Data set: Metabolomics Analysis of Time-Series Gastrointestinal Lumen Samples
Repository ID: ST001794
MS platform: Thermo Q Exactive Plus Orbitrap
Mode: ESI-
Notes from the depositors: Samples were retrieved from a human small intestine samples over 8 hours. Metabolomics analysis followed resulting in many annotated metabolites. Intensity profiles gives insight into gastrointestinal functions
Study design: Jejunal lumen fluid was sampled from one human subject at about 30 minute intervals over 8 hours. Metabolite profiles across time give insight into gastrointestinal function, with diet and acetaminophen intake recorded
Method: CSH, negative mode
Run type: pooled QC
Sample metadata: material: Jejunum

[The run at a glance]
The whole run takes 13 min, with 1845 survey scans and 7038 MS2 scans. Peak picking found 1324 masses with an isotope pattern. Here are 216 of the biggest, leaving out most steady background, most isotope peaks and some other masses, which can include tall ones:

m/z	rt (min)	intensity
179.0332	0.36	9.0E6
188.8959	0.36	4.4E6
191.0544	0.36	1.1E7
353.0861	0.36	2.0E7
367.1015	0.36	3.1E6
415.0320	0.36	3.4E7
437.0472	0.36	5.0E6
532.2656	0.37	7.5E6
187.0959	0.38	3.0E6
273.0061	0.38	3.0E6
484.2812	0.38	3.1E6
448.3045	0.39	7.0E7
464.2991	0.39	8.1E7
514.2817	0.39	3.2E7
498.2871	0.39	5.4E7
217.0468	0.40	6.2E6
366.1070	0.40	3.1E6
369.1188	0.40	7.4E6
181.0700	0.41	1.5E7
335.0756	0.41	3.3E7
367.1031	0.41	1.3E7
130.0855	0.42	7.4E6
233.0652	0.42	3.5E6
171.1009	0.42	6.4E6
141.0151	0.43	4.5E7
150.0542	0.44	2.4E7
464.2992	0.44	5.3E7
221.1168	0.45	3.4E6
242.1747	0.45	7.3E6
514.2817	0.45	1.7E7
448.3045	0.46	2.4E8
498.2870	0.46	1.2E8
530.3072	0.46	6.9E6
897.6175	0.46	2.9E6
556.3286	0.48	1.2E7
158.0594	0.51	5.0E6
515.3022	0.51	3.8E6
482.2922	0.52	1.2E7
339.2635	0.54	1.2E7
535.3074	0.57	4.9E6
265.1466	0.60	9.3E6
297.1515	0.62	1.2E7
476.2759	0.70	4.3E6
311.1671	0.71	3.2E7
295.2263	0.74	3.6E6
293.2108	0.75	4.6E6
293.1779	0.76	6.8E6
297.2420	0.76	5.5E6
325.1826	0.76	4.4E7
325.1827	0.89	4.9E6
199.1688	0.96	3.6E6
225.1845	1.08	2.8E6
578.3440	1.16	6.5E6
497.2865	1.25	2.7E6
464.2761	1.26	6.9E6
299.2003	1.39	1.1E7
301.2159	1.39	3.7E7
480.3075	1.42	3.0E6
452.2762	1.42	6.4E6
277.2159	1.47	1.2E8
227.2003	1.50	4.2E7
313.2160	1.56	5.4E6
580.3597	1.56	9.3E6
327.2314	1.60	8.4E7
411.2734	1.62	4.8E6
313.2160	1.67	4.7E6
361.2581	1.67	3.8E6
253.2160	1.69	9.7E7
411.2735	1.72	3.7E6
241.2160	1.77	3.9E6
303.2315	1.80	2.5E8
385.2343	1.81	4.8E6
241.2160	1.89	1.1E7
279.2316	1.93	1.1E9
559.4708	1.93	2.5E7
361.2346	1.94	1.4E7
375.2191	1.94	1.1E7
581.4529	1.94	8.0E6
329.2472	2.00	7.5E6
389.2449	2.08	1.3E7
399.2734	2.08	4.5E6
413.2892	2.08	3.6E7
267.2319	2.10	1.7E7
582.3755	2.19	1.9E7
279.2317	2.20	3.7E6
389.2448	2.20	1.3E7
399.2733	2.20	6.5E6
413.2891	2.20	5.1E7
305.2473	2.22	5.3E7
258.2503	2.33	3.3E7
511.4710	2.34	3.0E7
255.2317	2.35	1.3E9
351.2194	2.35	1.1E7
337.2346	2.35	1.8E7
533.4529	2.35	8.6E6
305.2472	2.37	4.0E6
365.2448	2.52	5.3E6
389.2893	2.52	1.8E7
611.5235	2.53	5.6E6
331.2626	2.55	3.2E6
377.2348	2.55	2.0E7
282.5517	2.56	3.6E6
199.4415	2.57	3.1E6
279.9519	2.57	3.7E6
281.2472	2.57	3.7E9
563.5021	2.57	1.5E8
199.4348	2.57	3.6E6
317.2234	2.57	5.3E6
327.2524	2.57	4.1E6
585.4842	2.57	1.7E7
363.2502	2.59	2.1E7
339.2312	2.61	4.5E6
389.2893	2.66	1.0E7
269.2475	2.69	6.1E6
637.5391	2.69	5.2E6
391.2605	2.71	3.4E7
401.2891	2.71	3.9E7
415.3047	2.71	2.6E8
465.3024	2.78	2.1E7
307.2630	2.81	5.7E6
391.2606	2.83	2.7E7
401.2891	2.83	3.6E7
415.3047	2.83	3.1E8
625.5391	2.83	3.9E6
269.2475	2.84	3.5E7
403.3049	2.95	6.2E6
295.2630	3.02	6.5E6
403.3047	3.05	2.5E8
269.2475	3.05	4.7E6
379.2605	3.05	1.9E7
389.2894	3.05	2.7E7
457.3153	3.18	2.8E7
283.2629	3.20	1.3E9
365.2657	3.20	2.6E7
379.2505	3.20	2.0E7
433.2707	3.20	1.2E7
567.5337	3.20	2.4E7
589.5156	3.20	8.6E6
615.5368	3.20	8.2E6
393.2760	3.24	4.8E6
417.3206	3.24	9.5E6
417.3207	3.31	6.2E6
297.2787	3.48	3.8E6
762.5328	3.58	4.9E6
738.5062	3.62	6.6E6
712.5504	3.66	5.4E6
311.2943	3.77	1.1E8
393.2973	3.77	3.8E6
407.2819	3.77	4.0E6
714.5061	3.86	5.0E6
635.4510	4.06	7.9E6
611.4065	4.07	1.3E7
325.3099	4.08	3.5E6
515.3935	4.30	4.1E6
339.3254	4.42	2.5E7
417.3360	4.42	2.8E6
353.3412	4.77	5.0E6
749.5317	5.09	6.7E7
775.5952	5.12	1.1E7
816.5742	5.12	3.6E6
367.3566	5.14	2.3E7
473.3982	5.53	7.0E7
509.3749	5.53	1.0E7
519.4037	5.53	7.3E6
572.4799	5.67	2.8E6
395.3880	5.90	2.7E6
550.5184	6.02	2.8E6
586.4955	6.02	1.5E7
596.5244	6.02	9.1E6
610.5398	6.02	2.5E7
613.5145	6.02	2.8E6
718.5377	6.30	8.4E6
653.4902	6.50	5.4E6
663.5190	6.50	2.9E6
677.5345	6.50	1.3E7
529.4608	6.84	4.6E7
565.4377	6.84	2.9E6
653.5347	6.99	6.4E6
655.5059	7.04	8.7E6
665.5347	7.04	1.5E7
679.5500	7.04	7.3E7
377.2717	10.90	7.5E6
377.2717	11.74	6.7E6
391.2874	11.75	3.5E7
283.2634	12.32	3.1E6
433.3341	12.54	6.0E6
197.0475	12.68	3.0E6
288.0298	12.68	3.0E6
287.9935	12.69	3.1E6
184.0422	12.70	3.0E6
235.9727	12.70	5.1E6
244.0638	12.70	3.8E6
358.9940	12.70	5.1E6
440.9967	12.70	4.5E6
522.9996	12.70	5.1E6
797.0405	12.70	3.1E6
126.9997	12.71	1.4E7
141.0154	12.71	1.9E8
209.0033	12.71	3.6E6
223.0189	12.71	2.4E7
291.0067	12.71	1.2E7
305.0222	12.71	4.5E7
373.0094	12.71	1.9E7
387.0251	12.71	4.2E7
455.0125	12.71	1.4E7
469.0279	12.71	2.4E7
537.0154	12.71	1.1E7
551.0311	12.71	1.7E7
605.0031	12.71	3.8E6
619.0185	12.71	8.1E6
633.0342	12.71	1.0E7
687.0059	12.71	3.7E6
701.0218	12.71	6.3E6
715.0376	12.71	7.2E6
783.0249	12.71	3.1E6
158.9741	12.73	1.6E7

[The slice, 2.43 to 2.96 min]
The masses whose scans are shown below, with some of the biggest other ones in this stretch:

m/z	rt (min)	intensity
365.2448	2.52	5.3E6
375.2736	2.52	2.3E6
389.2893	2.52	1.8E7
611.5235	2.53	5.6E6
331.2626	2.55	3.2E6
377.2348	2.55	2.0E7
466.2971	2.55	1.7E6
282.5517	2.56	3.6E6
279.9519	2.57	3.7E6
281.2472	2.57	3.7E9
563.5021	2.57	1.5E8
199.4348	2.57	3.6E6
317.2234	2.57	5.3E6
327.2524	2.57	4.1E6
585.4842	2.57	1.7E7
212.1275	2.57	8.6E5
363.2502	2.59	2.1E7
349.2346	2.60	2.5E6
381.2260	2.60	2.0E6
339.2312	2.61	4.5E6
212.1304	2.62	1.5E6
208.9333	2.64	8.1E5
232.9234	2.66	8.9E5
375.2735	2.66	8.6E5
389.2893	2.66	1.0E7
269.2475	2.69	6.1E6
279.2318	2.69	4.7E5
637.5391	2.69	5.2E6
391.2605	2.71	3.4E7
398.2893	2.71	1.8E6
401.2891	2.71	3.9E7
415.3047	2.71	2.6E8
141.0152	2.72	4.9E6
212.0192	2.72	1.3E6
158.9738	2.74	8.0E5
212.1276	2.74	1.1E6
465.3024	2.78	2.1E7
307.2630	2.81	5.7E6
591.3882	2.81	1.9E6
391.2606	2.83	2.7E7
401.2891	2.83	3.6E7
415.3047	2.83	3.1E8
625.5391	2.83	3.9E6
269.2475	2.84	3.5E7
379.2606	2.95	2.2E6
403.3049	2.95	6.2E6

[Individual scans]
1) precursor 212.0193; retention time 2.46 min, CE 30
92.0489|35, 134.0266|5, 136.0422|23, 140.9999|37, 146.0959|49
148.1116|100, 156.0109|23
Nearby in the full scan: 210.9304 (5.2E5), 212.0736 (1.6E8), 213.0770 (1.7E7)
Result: Unknown. The spectrum may be mixed.

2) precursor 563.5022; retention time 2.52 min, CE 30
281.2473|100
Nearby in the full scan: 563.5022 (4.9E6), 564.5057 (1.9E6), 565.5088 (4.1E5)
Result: Composition C36H67O4-; not identified further. This ion alone may not settle the call. Confidence 0.98.
Fragment ions: 281.2473 = C18H33O2-

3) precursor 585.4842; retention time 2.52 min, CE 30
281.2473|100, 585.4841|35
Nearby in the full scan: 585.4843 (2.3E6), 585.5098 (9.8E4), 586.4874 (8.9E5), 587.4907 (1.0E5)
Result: Likely FAHFA 36:1, CCCCCCCCC=CCCCCCCCC(=O)OC(CCCCCCCCC)CCCCCCCC(=O)O or a close isomer (C36H68O4, [M+Na-2H]-). This ion alone may not settle the call. Confidence 0.73.
Fragment ions: 585.4841 = precursor; 281.2473 = C18H33O2-

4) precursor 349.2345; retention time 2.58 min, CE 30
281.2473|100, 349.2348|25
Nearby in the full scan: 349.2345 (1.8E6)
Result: Ion C19H34NaO4-, likely [M+Na-2H]- of C19H36O4; structure open. This ion alone may not settle the call. Confidence 0.71.
Fragment ions: 349.2348 = precursor; 281.2473 = C18H33O2-

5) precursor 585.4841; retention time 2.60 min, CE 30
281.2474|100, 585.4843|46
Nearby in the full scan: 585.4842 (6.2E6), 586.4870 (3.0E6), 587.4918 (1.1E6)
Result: Likely FAHFA 36:1, CCCCCCCCC=CCCCCCCCC(=O)OC(CCCCCCCCC)CCCCCCCC(=O)O or a close isomer (C36H68O4, [M+Na-2H]-). This ion alone may not settle the call. Confidence 0.73.
Fragment ions: 585.4843 = precursor; 281.2474 = C18H33O2-

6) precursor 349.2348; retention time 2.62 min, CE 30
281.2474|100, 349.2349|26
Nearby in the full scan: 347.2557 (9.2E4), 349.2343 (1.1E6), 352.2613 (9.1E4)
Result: Ion C19H34NaO4-, likely [M+Na-2H]- of C19H36O4; structure open. This ion alone may not settle the call. Confidence 0.74.
Fragment ions: 349.2349 = precursor; 281.2474 = C18H33O2-

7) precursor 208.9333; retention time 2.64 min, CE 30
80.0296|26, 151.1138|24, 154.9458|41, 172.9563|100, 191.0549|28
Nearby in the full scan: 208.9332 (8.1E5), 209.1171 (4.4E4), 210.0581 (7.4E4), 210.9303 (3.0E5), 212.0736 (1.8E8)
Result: Tentative composition C7H4Cl3O-. Confidence 0.50.
Fragment ions: 172.9563 = C7H3Cl2O-

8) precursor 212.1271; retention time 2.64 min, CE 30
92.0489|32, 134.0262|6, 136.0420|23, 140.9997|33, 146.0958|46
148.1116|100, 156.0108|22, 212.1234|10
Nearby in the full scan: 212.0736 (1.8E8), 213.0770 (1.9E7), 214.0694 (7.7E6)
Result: Mass differences fit CH2O2 + H2O to 148.1116.

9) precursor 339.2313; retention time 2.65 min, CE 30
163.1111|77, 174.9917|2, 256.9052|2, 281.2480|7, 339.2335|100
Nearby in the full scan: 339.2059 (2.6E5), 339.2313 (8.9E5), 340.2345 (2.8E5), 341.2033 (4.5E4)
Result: Formula candidates: C23H31O2-, score 0.83. Top candidate: [M-H]- of C23H32O2.

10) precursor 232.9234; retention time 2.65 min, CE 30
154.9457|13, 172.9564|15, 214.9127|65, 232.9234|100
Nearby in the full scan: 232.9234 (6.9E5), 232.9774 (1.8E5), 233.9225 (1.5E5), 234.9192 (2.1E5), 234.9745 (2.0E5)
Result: Likely inorganic or metal-containing ion. Confidence 0.80.

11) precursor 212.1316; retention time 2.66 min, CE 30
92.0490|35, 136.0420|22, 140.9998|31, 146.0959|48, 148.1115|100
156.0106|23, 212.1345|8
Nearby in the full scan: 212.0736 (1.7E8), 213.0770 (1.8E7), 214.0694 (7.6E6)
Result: No annotation. The spectrum may be mixed.

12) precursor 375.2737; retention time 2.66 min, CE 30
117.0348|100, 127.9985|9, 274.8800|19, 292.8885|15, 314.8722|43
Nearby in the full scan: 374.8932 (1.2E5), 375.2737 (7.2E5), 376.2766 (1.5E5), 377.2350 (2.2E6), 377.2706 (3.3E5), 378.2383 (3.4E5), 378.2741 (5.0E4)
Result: Tentative composition C20H39O6-. Confidence 0.52.
Fragment ions: 117.0348 = C8H5O-

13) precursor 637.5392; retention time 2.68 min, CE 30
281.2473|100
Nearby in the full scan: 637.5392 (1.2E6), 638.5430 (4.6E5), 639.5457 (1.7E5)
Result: Composition C39H73O6-; not identified further. Confidence 0.97.
Fragment ions: 281.2473 = C18H33O2-

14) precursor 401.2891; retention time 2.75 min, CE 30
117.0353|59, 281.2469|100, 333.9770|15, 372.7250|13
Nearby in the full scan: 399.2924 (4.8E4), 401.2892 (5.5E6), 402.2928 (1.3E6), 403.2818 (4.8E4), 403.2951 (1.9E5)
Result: Composition C22H41O6-; not identified further. Confidence 0.93. Likely class: Glycerolipids.
Fragment ions: 281.2469 = C18H33O2-

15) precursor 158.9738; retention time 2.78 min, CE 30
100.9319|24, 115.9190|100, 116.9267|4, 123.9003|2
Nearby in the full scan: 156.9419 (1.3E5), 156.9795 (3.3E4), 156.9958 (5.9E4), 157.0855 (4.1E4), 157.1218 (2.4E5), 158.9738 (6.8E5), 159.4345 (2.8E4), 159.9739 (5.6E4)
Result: Likely inorganic or metal-containing ion. Confidence 0.80.

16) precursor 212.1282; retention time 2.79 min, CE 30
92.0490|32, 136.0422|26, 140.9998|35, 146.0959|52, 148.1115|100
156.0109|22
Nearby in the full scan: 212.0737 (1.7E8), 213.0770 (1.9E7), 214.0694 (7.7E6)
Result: Mass differences fit CH2O2 + H2O to 148.1115. The spectrum may be mixed.

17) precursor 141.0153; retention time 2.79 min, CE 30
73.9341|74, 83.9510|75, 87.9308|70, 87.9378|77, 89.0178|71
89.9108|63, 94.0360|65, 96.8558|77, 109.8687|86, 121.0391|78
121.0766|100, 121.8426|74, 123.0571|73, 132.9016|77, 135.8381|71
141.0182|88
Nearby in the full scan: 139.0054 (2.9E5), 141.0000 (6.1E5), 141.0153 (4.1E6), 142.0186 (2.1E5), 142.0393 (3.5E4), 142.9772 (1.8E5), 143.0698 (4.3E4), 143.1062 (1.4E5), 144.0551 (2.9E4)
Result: Likely inorganic or metal-containing ion. Confidence 0.65.

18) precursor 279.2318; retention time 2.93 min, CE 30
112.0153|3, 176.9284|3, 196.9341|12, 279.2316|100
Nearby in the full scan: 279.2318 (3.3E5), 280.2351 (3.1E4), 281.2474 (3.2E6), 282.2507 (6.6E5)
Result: Tentative composition C18H31O2-.

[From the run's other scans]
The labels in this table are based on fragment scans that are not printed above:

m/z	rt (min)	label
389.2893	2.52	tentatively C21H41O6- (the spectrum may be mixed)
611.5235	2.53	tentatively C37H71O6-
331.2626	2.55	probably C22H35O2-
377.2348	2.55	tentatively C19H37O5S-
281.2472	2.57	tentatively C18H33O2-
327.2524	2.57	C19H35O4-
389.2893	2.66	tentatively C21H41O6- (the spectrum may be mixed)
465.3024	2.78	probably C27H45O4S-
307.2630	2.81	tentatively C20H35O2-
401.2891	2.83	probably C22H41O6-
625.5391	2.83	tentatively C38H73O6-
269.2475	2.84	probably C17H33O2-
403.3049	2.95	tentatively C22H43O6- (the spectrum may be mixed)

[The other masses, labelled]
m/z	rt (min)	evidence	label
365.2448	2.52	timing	probably [M+Cl]- of the molecule that gives 389.2893 (tentatively C19H38O4)
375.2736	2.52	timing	probably [M+HCOO]- of the molecule that gives 389.2893 (tentatively C19H38O4)
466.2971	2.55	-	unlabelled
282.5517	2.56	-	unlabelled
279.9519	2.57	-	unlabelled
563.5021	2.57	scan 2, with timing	probably [M-H]- of the molecule that gives 585.4842 (likely FAHFA 36:1 or an isomer)
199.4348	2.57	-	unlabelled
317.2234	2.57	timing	probably [M+Cl]- of the molecule that gives 281.2472 (tentatively C18H34O2)
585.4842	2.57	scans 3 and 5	likely FAHFA 36:1 or an isomer, C36H68O4 [M+Na-2H]-
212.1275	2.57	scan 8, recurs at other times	unlabelled (perhaps background, or a peak's tail)
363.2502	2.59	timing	probably [M-H+CH3COONa]- of the molecule that gives 281.2472 (tentatively C18H34O2)
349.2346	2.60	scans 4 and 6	probably C19H36O4 [M+Na-2H]-
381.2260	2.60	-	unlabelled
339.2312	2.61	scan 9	unlabelled
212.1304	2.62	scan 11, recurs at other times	unlabelled (perhaps background, or a peak's tail)
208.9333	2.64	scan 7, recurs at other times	tentatively C7H4Cl3O- (perhaps background, or a peak's tail)
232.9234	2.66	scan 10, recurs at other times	probably an inorganic or metal-containing ion (perhaps background, or a peak's tail)
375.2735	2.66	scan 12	tentatively C20H39O6-
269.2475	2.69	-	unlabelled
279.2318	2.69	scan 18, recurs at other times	tentatively C18H31O2- (perhaps background, or a peak's tail)
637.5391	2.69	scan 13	C39H73O6-
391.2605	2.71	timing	probably [M+Cl]- of the molecule that gives 401.2891 (C21H40O4)
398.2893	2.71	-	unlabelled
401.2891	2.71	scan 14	C22H41O6-, which with 415.3047 and 391.2605 fits [M+HCOO]- of C21H40O4
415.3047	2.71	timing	probably [M+CH3COO]- of the molecule that gives 401.2891 (C21H40O4)
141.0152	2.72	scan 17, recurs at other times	probably an inorganic or metal-containing ion (perhaps background, or a peak's tail)
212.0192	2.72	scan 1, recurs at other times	unlabelled (perhaps background, or a peak's tail)
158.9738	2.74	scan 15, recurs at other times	probably an inorganic or metal-containing ion (perhaps background, or a peak's tail)
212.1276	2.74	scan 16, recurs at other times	unlabelled (perhaps background, or a peak's tail)
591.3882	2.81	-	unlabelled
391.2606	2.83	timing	probably [M+Cl]- of the molecule that gives 401.2891 (C21H40O4)
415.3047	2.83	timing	probably [M+CH3COO]- of the molecule that gives 401.2891 (C21H40O4)
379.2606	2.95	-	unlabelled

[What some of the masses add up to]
- At 2.52 min, 3 masses probably come from one molecule, C19H38O4: 389.2893 [M+CH3COO]-, 375.2736 [M+HCOO]- and 365.2448 [M+Cl]-.
- At 2.57 min, 3 masses probably come from one molecule, C18H34O2: 281.2472 [M-H]-, 317.2234 [M+Cl]- and 363.2502 [M-H+CH3COONa]-.
- At 2.57 min, 2 masses probably come from one molecule, likely FAHFA 36:1 or an isomer (C36H68O4): 585.4842 [M+Na-2H]- and 563.5021 [M-H]-.
- At 2.71 min, 3 masses probably come from one molecule, C21H40O4: 401.2891 [M+HCOO]-, 415.3047 [M+CH3COO]- and 391.2605 [M+Cl]-.
- At 2.83 min, 3 masses probably come from one molecule, C21H40O4: 401.2891 [M+HCOO]-, 415.3047 [M+CH3COO]- and 391.2606 [M+Cl]-.